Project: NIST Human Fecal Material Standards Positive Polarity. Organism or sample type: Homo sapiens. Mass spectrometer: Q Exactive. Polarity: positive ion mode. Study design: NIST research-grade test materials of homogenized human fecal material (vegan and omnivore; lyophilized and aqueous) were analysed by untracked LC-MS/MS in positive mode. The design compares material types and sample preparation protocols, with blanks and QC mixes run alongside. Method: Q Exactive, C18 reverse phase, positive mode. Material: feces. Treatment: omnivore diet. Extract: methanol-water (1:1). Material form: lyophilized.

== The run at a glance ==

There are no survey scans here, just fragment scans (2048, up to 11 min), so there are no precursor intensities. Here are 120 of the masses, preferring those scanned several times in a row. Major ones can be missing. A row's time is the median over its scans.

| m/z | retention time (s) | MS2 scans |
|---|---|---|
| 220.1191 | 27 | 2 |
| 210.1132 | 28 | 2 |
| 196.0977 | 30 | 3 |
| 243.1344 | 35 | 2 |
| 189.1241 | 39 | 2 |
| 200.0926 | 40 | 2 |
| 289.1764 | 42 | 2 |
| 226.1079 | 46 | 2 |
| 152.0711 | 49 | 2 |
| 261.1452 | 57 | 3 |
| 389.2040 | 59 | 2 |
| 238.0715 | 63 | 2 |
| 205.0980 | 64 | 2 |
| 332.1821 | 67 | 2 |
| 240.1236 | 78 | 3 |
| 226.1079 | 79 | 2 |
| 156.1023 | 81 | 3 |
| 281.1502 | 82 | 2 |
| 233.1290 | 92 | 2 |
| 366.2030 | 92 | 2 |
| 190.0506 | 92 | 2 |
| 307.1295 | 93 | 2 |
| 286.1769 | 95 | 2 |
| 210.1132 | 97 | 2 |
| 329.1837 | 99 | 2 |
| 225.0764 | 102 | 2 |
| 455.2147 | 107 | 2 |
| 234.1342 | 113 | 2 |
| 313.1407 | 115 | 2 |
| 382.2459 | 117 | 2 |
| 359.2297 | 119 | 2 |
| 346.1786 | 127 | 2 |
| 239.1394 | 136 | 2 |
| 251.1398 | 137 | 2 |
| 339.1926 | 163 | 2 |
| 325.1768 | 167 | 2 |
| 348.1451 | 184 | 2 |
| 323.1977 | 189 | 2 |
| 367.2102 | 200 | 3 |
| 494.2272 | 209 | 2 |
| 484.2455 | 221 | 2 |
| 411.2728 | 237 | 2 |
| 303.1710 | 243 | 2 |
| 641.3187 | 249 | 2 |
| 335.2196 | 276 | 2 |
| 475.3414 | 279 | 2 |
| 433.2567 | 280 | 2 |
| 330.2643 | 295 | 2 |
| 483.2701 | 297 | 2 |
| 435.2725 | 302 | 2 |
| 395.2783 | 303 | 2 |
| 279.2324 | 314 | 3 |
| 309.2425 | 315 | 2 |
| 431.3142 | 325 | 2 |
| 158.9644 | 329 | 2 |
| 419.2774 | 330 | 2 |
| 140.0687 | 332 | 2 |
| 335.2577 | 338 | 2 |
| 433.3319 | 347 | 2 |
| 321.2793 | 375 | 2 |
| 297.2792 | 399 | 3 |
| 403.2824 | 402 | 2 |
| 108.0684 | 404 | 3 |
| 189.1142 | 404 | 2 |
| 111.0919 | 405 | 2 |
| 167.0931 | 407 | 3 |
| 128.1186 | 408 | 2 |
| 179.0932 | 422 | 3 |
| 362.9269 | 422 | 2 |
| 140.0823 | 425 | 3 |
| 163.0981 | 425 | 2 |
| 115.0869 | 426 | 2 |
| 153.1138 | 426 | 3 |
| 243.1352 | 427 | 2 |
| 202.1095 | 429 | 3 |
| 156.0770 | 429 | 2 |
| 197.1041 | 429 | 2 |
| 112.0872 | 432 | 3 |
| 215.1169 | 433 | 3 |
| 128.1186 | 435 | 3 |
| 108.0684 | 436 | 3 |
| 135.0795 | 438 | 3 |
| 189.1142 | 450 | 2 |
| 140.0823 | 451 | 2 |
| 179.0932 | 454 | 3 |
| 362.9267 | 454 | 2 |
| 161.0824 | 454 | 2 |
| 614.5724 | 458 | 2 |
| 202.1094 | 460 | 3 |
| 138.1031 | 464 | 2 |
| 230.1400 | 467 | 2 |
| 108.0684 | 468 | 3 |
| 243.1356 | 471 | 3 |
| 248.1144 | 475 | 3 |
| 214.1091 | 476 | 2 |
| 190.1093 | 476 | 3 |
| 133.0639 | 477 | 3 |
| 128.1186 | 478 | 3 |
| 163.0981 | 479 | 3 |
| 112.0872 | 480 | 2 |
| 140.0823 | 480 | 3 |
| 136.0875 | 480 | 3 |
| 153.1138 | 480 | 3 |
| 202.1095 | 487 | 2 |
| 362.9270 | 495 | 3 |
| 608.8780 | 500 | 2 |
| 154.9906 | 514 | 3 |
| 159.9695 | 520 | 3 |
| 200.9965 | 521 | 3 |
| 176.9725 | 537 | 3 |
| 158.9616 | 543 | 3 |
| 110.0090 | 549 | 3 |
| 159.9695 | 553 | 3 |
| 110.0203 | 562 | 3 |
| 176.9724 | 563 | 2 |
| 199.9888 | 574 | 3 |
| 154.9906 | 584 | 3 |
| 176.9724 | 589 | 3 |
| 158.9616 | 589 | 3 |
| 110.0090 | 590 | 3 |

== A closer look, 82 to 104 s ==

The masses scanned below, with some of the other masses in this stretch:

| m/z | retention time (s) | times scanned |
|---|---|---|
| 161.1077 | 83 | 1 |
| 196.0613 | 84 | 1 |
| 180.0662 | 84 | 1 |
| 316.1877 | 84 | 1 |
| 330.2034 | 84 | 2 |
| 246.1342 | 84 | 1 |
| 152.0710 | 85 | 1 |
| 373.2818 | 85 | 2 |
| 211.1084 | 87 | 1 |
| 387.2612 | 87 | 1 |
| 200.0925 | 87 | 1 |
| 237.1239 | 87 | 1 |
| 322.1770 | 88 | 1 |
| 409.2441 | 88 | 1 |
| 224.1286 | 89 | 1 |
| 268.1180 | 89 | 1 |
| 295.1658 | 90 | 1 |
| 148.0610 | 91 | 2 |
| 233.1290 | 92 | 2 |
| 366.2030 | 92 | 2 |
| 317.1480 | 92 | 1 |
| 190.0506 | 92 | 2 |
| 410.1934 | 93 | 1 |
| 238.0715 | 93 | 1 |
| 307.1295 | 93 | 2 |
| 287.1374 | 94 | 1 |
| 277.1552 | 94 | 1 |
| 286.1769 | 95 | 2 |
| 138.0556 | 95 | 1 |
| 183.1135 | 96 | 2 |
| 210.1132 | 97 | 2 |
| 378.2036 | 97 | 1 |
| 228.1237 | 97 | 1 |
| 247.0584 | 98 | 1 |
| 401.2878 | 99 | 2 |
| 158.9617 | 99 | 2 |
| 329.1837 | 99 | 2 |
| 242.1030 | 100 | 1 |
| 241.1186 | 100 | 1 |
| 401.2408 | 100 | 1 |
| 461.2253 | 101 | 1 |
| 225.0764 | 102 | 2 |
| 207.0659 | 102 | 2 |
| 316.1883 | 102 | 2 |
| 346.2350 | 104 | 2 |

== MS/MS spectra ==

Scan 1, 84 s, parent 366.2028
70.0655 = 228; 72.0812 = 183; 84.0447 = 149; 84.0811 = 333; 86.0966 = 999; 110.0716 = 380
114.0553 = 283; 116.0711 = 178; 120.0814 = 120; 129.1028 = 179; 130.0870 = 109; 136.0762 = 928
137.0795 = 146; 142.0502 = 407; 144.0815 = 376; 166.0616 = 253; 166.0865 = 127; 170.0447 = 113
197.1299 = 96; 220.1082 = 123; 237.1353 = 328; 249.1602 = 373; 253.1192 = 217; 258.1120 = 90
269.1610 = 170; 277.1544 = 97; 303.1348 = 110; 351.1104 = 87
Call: Ion C18H28N3O5+, likely [M+H]+ of C18H27N3O5; structure open.
Peaks: 70.0655 = C4H8N+ | 72.0812 = C4H10N+ | 84.0447 = C4H6NO+ | 84.0811 = C5H10N+ | 86.0966 = C5H12N+ | 110.0716 = C5H8N3+ | 114.0553 = C5H8NO2+ | 116.0711 = C5H10NO2+ | 120.0814 = C8H10N+ | 129.1028 = C6H13N2O+ | 130.0870 = C6H12NO2+ | 136.0762 = C8H10NO+ | 142.0502 = C6H8NO3+ | 144.0815 = C10H10N+ | 166.0616 = C7H8N3O2+ | 166.0865 = C9H12NO2+ | 170.0447 = C7H8NO4+ | 197.1299 = C10H17N2O2+ | 220.1082 = C11H14N3O2+ | 249.1602 = C14H21N2O2+ | 253.1192 = C12H17N2O4+ | 277.1544 = C15H21N2O3+ loss of C3H7NO2 | 303.1348 = C16H19N2O4+

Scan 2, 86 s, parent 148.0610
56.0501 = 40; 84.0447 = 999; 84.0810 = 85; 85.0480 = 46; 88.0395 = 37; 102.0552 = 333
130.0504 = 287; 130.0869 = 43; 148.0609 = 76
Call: Putatively glutamic acid (C5H9NO4, [M+H]+): NC(CCC(=O)O)C(=O)O.
Peaks: 56.0501 = C3H6N+ loss of C2H4O4 | 84.0447 = C4H6NO+ loss of CH2O2 + H2O | 102.0552 = C4H8NO2+ loss of CH2O2 | 130.0504 = C5H8NO3+ loss of H2O | 148.0609 = precursor

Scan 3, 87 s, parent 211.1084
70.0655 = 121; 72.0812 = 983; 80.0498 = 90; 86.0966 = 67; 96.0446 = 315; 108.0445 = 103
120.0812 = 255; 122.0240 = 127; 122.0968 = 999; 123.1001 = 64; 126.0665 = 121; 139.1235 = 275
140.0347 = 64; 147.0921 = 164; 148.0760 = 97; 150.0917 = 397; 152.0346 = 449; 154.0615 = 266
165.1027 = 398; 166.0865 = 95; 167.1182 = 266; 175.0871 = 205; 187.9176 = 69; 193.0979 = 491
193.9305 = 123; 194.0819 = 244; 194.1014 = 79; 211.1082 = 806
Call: Ion C10H15N2O3+, likely [M+H]+ of C10H14N2O3; structure open.
Possible structures for C10H14N2O3 [M+H]+ (probability): NCCCCn1c(C=O)ccc1C(=O)O (in silico), p=0.10 | something else, p=0.90
Peaks: 70.0655 = C4H8N+ | 72.0812 = C4H10N+ | 80.0498 = C5H6N+ | 86.0966 = C5H12N+ | 96.0446 = C5H6NO+ | 108.0445 = C6H6NO+ | 120.0812 = C8H10N+ loss of C2H5NO3 | 122.0240 = C6H4NO2+ loss of C4H11NO | 122.0968 = C8H12N+ loss of C2H3NO3 | 139.1235 = C8H15N2+ loss of C2O3 | 140.0347 = C6H6NO3+ loss of C4H9N | 147.0921 = C9H11N2+ loss of CH2O2 + H2O | 148.0760 = C9H10NO+ loss of CH5NO2 | 150.0917 = C9H12NO+ loss of CH3NO2 | 152.0346 = C7H6NO3+ loss of C3H9N | 165.1027 = C9H13N2O+ loss of CH2O2 | 166.0865 = C9H12NO2+ loss of CH3NO | 167.1182 = C9H15N2O+ loss of CO2 | 175.0871 = C10H11N2O+ loss of 2 H2O | 193.0979 = C10H13N2O2+ loss of H2O | 194.0819 = C10H12NO3+ loss of NH3 | 211.1082 = precursor

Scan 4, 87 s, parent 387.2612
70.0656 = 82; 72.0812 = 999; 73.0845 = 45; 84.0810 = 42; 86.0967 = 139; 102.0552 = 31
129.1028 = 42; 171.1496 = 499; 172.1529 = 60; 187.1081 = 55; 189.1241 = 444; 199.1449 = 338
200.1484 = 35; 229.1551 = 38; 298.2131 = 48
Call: Ion C18H35N4O5+, likely [M+H]+ of C18H34N4O5; structure open. Likely class: Polypeptides.
Possible structures for C18H34N4O5 [M+H]+ (probability): CC(NC(=O)C(NC(=O)C(NC(=O)C(N)C(C)C)C(C)C)C(C)C)C(=O)O (in silico), p=0.14 | something else, p=0.86
Peaks: 70.0656 = C4H8N+ | 72.0812 = C4H10N+ | 84.0810 = C5H10N+ | 86.0967 = C5H12N+ | 129.1028 = C6H13N2O+ | 171.1496 = C9H19N2O+ | 187.1081 = C8H15N2O3+ | 189.1241 = C8H17N2O3+ | 199.1449 = C10H19N2O2+ | 298.2131 = C15H28N3O3+ loss of C3H7NO2

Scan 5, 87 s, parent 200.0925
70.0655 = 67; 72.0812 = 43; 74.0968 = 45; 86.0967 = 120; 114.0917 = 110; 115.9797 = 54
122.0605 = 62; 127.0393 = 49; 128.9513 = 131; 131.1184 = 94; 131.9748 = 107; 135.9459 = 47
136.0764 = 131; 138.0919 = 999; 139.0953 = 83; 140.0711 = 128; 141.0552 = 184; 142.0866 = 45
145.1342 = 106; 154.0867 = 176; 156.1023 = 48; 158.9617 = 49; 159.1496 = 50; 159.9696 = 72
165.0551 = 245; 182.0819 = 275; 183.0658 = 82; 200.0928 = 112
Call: Tentative composition C9H14NO4+.
Peaks: 70.0655 = C4H8N+ | 72.0812 = C4H10N+ | 86.0967 = C5H12N+ | 114.0917 = C6H12NO+ loss of C3H2O3 | 122.0605 = C7H8NO+ loss of C2H6O3 | 127.0393 = C6H7O3+ loss of C3H7NO | 136.0764 = C8H10NO+ loss of CH2O2 + H2O | 138.0919 = C8H12NO+ loss of CH2O3 | 140.0711 = C7H10NO2+ loss of C2H4O2 | 141.0552 = C7H9O3+ loss of C2H5NO | 142.0866 = C7H12NO2+ loss of C2H2O2 | 154.0867 = C8H12NO2+ loss of CH2O2 | 156.1023 = C8H14NO2+ loss of CO2 | 165.0551 = C9H9O3+ loss of H2O + NH3 | 182.0819 = C9H12NO3+ loss of H2O | 183.0658 = C9H11O4+ loss of NH3 | 200.0928 = precursor

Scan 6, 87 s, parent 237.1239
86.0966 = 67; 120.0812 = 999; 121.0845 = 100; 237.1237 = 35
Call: Ion C12H17N2O3+, likely [M+H]+ of C12H16N2O3; structure open. Likely class: Carboxylic acids and derivatives.
Peaks: 86.0966 = C5H12N+ | 120.0812 = C8H10N+ | 237.1237 = precursor

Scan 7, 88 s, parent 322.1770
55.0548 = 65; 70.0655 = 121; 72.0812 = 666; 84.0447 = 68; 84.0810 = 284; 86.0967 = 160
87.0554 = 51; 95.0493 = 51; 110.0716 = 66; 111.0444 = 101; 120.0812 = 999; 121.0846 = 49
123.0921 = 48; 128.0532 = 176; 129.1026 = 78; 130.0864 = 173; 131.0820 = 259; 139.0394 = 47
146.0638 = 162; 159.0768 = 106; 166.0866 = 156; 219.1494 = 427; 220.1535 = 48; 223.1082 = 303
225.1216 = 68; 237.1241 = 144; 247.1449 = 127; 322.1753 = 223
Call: Ion C16H24N3O4+, likely [M+H]+ of C16H23N3O4; structure open. Likely class: Polypeptides.
Possible structures for C16H23N3O4 [M+H]+ (probability): Val-Phe-Gly, CC(C)C(N)C(=O)NC(Cc1ccccc1)C(=O)NCC(=O)O, p=0.24 | something else, p=0.76
Peaks: 55.0548 = C4H7+ | 70.0655 = C4H8N+ | 72.0812 = C4H10N+ | 84.0447 = C4H6NO+ | 84.0810 = C5H10N+ | 86.0967 = C5H12N+ | 87.0554 = C3H7N2O+ | 95.0493 = C6H7O+ | 110.0716 = C5H8N3+ | 111.0444 = C6H7O2+ | 120.0812 = C8H10N+ | 123.0921 = C7H11N2+ | 129.1026 = C6H13N2O+ | 130.0864 = C6H12NO2+ | 131.0820 = C5H11N2O2+ | 139.0394 = C7H7O3+ | 159.0768 = C6H11N2O3+ | 166.0866 = C9H12NO2+ | 219.1494 = C13H19N2O+ | 223.1082 = C11H15N2O3+ loss of C5H9NO | 237.1241 = C12H17N2O3+ loss of C4H7NO | 247.1449 = C14H19N2O2+ loss of C2H5NO2 | 322.1753 = precursor

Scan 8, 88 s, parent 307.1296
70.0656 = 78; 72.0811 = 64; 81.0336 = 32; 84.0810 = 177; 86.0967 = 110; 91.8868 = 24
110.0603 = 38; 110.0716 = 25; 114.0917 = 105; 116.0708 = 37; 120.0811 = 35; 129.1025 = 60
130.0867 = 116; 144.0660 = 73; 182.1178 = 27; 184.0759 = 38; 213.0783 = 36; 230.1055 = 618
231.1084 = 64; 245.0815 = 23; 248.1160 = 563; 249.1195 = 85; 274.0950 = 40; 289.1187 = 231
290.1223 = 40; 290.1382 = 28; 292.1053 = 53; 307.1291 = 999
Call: Tentative composition C15H19N2O5+.
Peaks: 70.0656 = C4H8N+ | 72.0811 = C4H10N+ | 81.0336 = C5H5O+ | 84.0810 = C5H10N+ | 86.0967 = C5H12N+ | 110.0603 = C6H8NO+ | 114.0917 = C6H12NO+ | 116.0708 = C5H10NO2+ | 120.0811 = C8H10N+ | 129.1025 = C6H13N2O+ | 130.0867 = C6H12NO2+ | 144.0660 = C6H10NO3+ | 182.1178 = C10H16NO2+ | 184.0759 = C12H10NO+ | 230.1055 = C13H14N2O2+• | 248.1160 = C13H16N2O3+• | 289.1187 = C15H17N2O4+ loss of H2O | 307.1291 = precursor

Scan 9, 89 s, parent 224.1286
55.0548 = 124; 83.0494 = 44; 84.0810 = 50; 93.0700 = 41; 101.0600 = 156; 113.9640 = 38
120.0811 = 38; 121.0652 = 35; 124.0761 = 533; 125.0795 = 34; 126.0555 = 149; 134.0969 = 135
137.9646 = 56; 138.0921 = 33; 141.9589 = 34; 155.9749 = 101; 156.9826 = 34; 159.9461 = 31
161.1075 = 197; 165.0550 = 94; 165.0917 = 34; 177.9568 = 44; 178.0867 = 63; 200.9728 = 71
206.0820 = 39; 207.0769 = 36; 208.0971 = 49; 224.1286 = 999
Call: Ion formula C12H18NO3+; adduct and structure open.
Peaks: 55.0548 = C4H7+ | 83.0494 = C5H7O+ | 84.0810 = C5H10N+ | 93.0700 = C7H9+ | 101.0600 = C5H9O2+ | 120.0811 = C8H10N+ | 121.0652 = C8H9O+ | 124.0761 = C7H10NO+ | 126.0555 = C6H8NO2+ loss of C6H10O | 134.0969 = C9H12N+ loss of C3H6O3 | 138.0921 = C8H12NO+ loss of C4H6O2 | 165.0550 = C9H9O3+ loss of C3H9N | 165.0917 = C10H13O2+ loss of C2H5NO | 178.0867 = C10H12NO2+ loss of C2H6O | 208.0971 = C11H14NO3+ loss of CH4 | 224.1286 = precursor

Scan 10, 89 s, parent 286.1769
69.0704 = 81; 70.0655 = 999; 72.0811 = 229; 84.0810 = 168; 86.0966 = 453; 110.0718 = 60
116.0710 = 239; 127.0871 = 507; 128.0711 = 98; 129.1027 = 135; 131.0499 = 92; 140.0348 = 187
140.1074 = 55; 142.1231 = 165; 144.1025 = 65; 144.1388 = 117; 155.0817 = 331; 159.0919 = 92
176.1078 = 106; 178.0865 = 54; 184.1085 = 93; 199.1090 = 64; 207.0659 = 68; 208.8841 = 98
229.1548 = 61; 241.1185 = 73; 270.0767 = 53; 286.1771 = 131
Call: Ion C13H24N3O4+, likely [M+H]+ of C13H23N3O4; structure open.
Possible structures for C13H23N3O4 [M+H]+ (probability): Gly-Pro-Ile, CCC(C)C(NC(=O)C1CCCN1C(=O)CN)C(=O)O, p=0.15 | Gly-Pro-Leu, CC(C)CC(NC(=O)C1CCCN1C(=O)CN)C(=O)O, p=0.10 | something else, p=0.75
Peaks: 69.0704 = C5H9+ | 70.0655 = C4H8N+ | 72.0811 = C4H10N+ | 84.0810 = C5H10N+ | 86.0966 = C5H12N+ | 110.0718 = C5H8N3+ | 116.0710 = C5H10NO2+ | 127.0871 = C6H11N2O+ | 128.0711 = C6H10NO2+ | 129.1027 = C6H13N2O+ | 131.0499 = C9H7O+ | 140.0348 = C6H6NO3+ | 140.1074 = C8H14NO+ | 142.1231 = C8H16NO+ | 144.1025 = C7H14NO2+ | 144.1388 = C8H18NO+ | 155.0817 = C7H11N2O2+ | 159.0919 = C10H11N2+ | 176.1078 = C11H14NO+ | 178.0865 = C10H12NO2+ | 184.1085 = C8H14N3O2+ | 199.1090 = C9H15N2O3+ loss of C4H9NO | 229.1548 = C11H21N2O3+ loss of C2H3NO | 241.1185 = C11H17N2O4+ loss of C2H7N | 286.1771 = precursor

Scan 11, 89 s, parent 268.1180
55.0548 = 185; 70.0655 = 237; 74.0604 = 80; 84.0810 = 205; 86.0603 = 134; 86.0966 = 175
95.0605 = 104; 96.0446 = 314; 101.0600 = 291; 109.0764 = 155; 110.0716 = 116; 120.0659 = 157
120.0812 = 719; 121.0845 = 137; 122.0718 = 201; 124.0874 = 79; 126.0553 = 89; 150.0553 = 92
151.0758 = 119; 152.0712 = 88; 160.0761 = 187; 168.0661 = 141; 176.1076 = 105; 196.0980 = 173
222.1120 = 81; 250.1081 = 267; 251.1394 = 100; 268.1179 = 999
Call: Ion C13H18NO5+, likely [M+H]+ of C13H17NO5; structure open.
Peaks: 55.0548 = C4H7+ | 70.0655 = C4H8N+ | 74.0604 = C3H8NO+ | 84.0810 = C5H10N+ | 86.0603 = C4H8NO+ | 86.0966 = C5H12N+ | 96.0446 = C5H6NO+ | 101.0600 = C5H9O2+ | 120.0659 = C4H10NO3+ | 120.0812 = C8H10N+ | 126.0553 = C6H8NO2+ | 150.0553 = C8H8NO2+ | 151.0758 = C9H11O2+ | 152.0712 = C8H10NO2+ | 160.0761 = C10H10NO+ | 168.0661 = C8H10NO3+ | 176.1076 = C11H14NO+ loss of C2H4O4 | 196.0980 = C10H14NO3+ loss of C3H4O2 | 250.1081 = C13H16NO4+ loss of H2O | 268.1179 = precursor

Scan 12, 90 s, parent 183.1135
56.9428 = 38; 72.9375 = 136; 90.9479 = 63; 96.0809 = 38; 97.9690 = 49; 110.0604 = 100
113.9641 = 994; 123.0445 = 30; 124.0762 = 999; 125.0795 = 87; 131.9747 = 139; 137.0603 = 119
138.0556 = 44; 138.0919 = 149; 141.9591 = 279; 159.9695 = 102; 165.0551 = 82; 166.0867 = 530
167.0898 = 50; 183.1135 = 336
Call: Ion formula C9H15N2O2+; adduct and structure open. This ion alone may not settle the call.
Peaks: 110.0604 = C6H8NO+ loss of C3H7NO | 124.0762 = C7H10NO+ loss of C2H5NO | 137.0603 = C8H9O2+ loss of CH6N2 | 138.0556 = C7H8NO2+ loss of C2H7N | 138.0919 = C8H12NO+ loss of CH3NO | 166.0867 = C9H12NO2+ loss of NH3 | 183.1135 = precursor

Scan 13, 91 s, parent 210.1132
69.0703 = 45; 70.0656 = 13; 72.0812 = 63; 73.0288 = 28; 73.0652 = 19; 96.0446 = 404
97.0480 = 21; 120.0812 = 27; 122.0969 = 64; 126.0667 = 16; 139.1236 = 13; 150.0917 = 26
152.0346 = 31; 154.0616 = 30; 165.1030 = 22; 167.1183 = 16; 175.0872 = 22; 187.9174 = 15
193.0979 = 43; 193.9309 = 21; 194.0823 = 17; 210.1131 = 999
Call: Ion formula C11H16NO3+; adduct and structure open.
Peaks: 69.0703 = C5H9+ | 72.0812 = C4H10N+ | 73.0288 = C3H5O2+ | 73.0652 = C4H9O+ | 96.0446 = C5H6NO+ | 120.0812 = C8H10N+ loss of C3H6O3 | 122.0969 = C8H12N+ loss of C3H4O3 | 150.0917 = C9H12NO+ loss of C2H4O2 | 152.0346 = C7H6NO3+ loss of C4H10 | 194.0823 = C10H12NO3+ loss of CH4 | 210.1131 = precursor

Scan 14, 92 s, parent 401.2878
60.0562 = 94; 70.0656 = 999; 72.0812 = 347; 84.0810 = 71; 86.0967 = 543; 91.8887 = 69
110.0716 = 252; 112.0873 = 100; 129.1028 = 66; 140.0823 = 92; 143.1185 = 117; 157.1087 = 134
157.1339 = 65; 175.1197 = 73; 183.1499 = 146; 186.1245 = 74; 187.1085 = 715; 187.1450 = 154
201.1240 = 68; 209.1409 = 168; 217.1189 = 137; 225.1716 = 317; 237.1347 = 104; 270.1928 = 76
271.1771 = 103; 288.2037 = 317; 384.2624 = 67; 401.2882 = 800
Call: Ion C18H37N6O4+, likely [M+H]+ of C18H36N6O4; structure open. Likely class: Polypeptides.
Peaks: 70.0656 = C4H8N+ | 72.0812 = C4H10N+ | 84.0810 = C5H10N+ | 86.0967 = C5H12N+ | 110.0716 = C5H8N3+ | 112.0873 = C5H10N3+ | 129.1028 = C6H13N2O+ | 140.0823 = C6H10N3O+ | 143.1185 = C7H15N2O+ | 157.1087 = C6H13N4O+ | 157.1339 = C8H17N2O+ | 175.1197 = C6H15N4O2+ | 183.1499 = C10H19N2O+ | 186.1245 = C8H16N3O2+ | 187.1085 = C8H15N2O3+ | 187.1450 = C9H19N2O2+ | 201.1240 = C9H17N2O3+ | 209.1409 = C10H17N4O+ | 217.1189 = C9H17N2O4+ | 225.1716 = C11H21N4O+ | 270.1928 = C12H24N5O2+ | 271.1771 = C12H23N4O3+ | 288.2037 = C12H26N5O3+ | 384.2624 = C18H34N5O4+ loss of NH3 | 401.2882 = precursor

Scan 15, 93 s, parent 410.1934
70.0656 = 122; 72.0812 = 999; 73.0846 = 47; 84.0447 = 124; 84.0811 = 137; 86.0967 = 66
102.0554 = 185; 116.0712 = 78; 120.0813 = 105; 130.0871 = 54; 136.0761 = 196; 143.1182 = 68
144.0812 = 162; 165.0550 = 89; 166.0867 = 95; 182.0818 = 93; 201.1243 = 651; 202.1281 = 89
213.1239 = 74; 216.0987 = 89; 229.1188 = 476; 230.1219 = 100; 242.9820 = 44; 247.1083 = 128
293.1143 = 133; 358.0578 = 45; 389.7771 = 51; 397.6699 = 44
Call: Ion C19H28N3O7+, likely [M+H]+ of C19H27N3O7; structure open. Likely class: Polypeptides.
Possible structures for C19H27N3O7 [M+H]+ (probability): Val-Glu-Tyr, CC(C)C(N)C(=O)NC(CCC(=O)O)C(=O)NC(Cc1ccc(O)cc1)C(=O)O, p=0.48 | Glu-Val-Tyr, CC(C)C(NC(=O)C(N)CCC(=O)O)C(=O)NC(Cc1ccc(O)cc1)C(=O)O, p=0.08 | something else, p=0.44
Peaks: 70.0656 = C4H8N+ | 72.0812 = C4H10N+ | 84.0447 = C4H6NO+ | 84.0811 = C5H10N+ | 86.0967 = C5H12N+ | 102.0554 = C4H8NO2+ | 116.0712 = C5H10NO2+ | 120.0813 = C8H10N+ | 130.0871 = C6H12NO2+ | 136.0761 = C8H10NO+ | 143.1182 = C7H15N2O+ | 144.0812 = C10H10N+ | 165.0550 = C9H9O3+ | 166.0867 = C9H12NO2+ | 182.0818 = C9H12NO3+ | 201.1243 = C9H17N2O3+ | 213.1239 = C10H17N2O3+ | 216.0987 = C8H14N3O4+ | 229.1188 = C10H17N2O4+ | 247.1083 = C13H15N2O3+ | 293.1143 = C14H17N2O5+

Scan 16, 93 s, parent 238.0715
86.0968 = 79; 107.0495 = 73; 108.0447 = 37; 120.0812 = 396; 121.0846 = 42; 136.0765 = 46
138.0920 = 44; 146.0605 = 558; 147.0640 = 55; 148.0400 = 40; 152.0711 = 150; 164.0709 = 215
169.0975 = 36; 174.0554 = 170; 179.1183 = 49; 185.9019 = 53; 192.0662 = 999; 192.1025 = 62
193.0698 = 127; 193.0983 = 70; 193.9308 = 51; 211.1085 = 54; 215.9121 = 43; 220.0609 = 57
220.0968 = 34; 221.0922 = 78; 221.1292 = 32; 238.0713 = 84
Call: Ion C11H12NO5+, likely [M+H]+ of C11H11NO5; structure open.
Possible structures for C11H11NO5 [M+H]+ (probability): N-(carboxycarbonyl)-phenylalanine, O=C(O)C(=O)NC(Cc1ccccc1)C(=O)O, p=0.46 | something else, p=0.54
Peaks: 107.0495 = C7H7O+ | 120.0812 = C8H10N+ | 136.0765 = C8H10NO+ | 138.0920 = C8H12NO+ loss of C3O4 | 146.0605 = C9H8NO+ loss of C2H4O4 | 148.0400 = C8H6NO2+ loss of C3H6O3 | 152.0711 = C8H10NO2+ loss of C3H2O3 | 164.0709 = C9H10NO2+ loss of C2H2O3 | 174.0554 = C10H8NO2+ loss of CH2O2 + H2O | 192.0662 = C10H10NO3+ loss of CH2O2 | 220.0609 = C11H10NO4+ loss of H2O | 238.0713 = precursor

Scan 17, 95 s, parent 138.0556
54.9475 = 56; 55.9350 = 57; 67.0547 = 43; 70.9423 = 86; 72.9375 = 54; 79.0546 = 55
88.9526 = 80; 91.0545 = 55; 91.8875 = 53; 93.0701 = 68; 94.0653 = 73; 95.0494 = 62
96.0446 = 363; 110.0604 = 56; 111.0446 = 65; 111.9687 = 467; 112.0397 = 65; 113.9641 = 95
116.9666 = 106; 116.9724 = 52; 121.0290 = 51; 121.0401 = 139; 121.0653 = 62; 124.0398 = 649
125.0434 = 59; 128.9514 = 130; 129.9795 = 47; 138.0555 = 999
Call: Ion formula C7H8NO2+; adduct and structure open.
Peaks: 67.0547 = C5H7+ loss of C2HNO2 | 79.0546 = C6H7+ loss of CHNO2 | 94.0653 = C6H8N+ loss of CO2 | 95.0494 = C6H7O+ loss of HNCO | 96.0446 = C5H6NO+ loss of C2H2O | 110.0604 = C6H8NO+ loss of CO | 111.0446 = C6H7O2+ loss of HCN | 112.0397 = C5H6NO2+ loss of C2H2 | 121.0290 = C7H5O2+ loss of NH3 | 124.0398 = C6H6NO2+ loss of CH2 | 138.0555 = precursor

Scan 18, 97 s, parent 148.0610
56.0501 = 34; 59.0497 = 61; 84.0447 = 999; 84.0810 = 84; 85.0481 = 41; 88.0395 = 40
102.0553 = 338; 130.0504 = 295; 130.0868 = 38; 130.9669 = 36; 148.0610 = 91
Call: C5H9NO4, seen as [M+H]+. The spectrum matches glutamic acid, NC(CCC(=O)O)C(=O)O (MSI level 2).
Peaks: 56.0501 = C3H6N+ loss of C2H4O4 | 84.0447 = C4H6NO+ loss of CH2O2 + H2O | 102.0553 = C4H8NO2+ loss of CH2O2 | 130.0504 = C5H8NO3+ loss of H2O | 148.0610 = precursor

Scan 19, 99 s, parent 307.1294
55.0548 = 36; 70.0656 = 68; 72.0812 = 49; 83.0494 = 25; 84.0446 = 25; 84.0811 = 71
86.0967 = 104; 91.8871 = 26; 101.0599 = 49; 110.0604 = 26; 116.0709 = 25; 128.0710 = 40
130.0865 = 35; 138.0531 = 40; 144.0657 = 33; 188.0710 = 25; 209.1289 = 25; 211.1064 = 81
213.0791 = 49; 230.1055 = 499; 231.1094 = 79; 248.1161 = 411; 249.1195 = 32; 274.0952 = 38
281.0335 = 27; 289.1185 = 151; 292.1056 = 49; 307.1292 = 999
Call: Tentative composition C15H19N2O5+.
Peaks: 55.0548 = C4H7+ | 70.0656 = C4H8N+ | 72.0812 = C4H10N+ | 83.0494 = C5H7O+ | 84.0446 = C4H6NO+ | 84.0811 = C5H10N+ | 86.0967 = C5H12N+ | 101.0599 = C5H9O2+ | 110.0604 = C6H8NO+ | 116.0709 = C5H10NO2+ | 128.0710 = C6H10NO2+ | 130.0865 = C6H12NO2+ | 144.0657 = C6H10NO3+ | 188.0710 = C11H10NO2+ | 209.1289 = C11H17N2O2+ loss of C4H2O3 | 230.1055 = C13H14N2O2+• | 248.1161 = C13H16N2O3+• | 289.1185 = C15H17N2O4+ loss of H2O | 307.1292 = precursor

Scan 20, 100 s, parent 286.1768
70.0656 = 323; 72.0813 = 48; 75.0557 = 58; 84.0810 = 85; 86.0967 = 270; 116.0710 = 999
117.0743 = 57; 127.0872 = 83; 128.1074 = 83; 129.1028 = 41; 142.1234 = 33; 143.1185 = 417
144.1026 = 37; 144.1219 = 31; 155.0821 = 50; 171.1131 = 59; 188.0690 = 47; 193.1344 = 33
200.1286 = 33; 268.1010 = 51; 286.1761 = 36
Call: Ion C13H24N3O4+, likely [M+H]+ of C13H23N3O4; structure open. Likely class: Carboxylic acids and derivatives.
Possible structures for C13H23N3O4 [M+H]+ (probability): Gly-Ile-Pro, CCC(C)C(NC(=O)CN)C(=O)N1CCCC1C(=O)O, p=0.46 | Gly-Leu-Pro, CC(C)CC(NC(=O)CN)C(=O)N1CCCC1C(=O)O, p=0.04 | something else, p=0.50
Peaks: 70.0656 = C4H8N+ | 72.0813 = C4H10N+ | 75.0557 = C2H7N2O+ | 84.0810 = C5H10N+ | 86.0967 = C5H12N+ | 116.0710 = C5H10NO2+ | 127.0872 = C6H11N2O+ | 128.1074 = C7H14NO+ | 129.1028 = C6H13N2O+ | 143.1185 = C7H15N2O+ | 155.0821 = C7H11N2O2+ | 171.1131 = C8H15N2O2+ | 286.1761 = precursor

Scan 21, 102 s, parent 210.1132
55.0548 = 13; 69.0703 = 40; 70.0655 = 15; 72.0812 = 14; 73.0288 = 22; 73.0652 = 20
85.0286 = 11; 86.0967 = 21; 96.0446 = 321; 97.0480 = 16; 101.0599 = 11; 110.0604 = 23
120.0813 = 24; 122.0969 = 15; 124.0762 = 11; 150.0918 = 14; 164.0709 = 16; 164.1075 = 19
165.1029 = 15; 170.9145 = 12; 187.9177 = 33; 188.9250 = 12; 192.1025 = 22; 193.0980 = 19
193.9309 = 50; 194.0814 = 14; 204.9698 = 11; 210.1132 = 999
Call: Ion formula C11H16NO3+; adduct and structure open.
Peaks: 55.0548 = C4H7+ | 69.0703 = C5H9+ | 70.0655 = C4H8N+ | 72.0812 = C4H10N+ | 73.0288 = C3H5O2+ | 73.0652 = C4H9O+ | 86.0967 = C5H12N+ | 96.0446 = C5H6NO+ | 110.0604 = C6H8NO+ | 120.0813 = C8H10N+ loss of C3H6O3 | 122.0969 = C8H12N+ loss of C3H4O3 | 150.0918 = C9H12NO+ loss of C2H4O2 | 164.0709 = C9H10NO2+ loss of C2H6O | 164.1075 = C10H14NO+ loss of CH2O2 | 192.1025 = C11H14NO2+ loss of H2O | 194.0814 = C10H12NO3+ loss of CH4 | 210.1132 = precursor

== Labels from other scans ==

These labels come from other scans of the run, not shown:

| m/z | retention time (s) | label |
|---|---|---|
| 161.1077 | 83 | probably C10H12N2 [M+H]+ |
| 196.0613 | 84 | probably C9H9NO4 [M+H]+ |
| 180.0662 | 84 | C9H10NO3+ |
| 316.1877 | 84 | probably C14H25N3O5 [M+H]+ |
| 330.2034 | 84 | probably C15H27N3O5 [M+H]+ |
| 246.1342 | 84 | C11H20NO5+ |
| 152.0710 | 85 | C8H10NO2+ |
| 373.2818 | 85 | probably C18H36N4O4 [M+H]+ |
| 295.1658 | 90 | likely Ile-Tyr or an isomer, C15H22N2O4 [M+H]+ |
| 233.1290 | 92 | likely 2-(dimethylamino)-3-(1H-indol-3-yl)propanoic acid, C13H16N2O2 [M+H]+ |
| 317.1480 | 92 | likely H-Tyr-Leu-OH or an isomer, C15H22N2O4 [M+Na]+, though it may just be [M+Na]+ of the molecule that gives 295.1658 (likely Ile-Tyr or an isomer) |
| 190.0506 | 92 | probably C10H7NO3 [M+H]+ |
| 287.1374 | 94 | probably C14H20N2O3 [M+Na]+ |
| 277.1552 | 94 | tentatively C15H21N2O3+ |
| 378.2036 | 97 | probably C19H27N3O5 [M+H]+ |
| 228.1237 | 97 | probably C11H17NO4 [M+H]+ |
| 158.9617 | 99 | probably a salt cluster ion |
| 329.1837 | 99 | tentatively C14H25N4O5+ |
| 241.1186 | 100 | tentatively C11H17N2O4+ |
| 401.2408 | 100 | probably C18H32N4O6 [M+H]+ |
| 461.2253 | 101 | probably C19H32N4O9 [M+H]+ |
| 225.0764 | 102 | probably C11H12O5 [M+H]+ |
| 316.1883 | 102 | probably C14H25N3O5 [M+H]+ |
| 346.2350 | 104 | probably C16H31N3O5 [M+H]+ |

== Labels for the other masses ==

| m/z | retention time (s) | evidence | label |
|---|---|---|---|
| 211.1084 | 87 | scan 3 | probably C10H14N2O3 [M+H]+ |
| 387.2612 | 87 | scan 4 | probably C18H34N4O5 [M+H]+ |
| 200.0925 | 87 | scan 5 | tentatively C9H14NO4+ |
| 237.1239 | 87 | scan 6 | probably C12H16N2O3 [M+H]+ |
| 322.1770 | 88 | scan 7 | probably C16H23N3O4 [M+H]+ |
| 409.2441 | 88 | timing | probably [M+Na]+ of the molecule that gives 387.2612 (C18H34N4O5) |
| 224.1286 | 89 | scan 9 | C12H18NO3+ |
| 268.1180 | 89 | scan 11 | probably C13H17NO5 [M+H]+ |
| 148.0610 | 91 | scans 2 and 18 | putatively glutamic acid, C5H9NO4 [M+H]+ |
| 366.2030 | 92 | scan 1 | probably C18H27N3O5 [M+H]+ |
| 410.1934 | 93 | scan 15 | probably C19H27N3O7 [M+H]+ |
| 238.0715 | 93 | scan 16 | probably C11H11NO5 [M+H]+ |
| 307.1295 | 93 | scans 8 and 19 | tentatively C15H19N2O5+ |
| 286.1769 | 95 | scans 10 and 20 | probably C13H23N3O4 [M+H]+ |
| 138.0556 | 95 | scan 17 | C7H8NO2+ |
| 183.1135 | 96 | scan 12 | probably C9H15N2O2+ |
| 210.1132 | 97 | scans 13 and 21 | C11H16NO3+ |
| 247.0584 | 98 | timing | probably [M+Na]+ of the molecule that gives 225.0764 (C11H12O5) |
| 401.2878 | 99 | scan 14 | probably C18H36N6O4 [M+H]+ |
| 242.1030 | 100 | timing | probably [M+NH4]+ of the molecule that gives 225.0764 (C11H12O5) |
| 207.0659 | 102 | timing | probably [M+H-H2O]+ of the molecule that gives 225.0764 (C11H12O5) |

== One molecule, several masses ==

- At 87 s, 2 masses probably come from one molecule, C18H34N4O5: 387.2612 [M+H]+ and 409.2441 [M+Na]+.
- At 102 s, 4 masses probably come from one molecule, C11H12O5: 225.0764 [M+H]+, 247.0584 [M+Na]+, 242.1030 [M+NH4]+ and 207.0659 [M+H-H2O]+.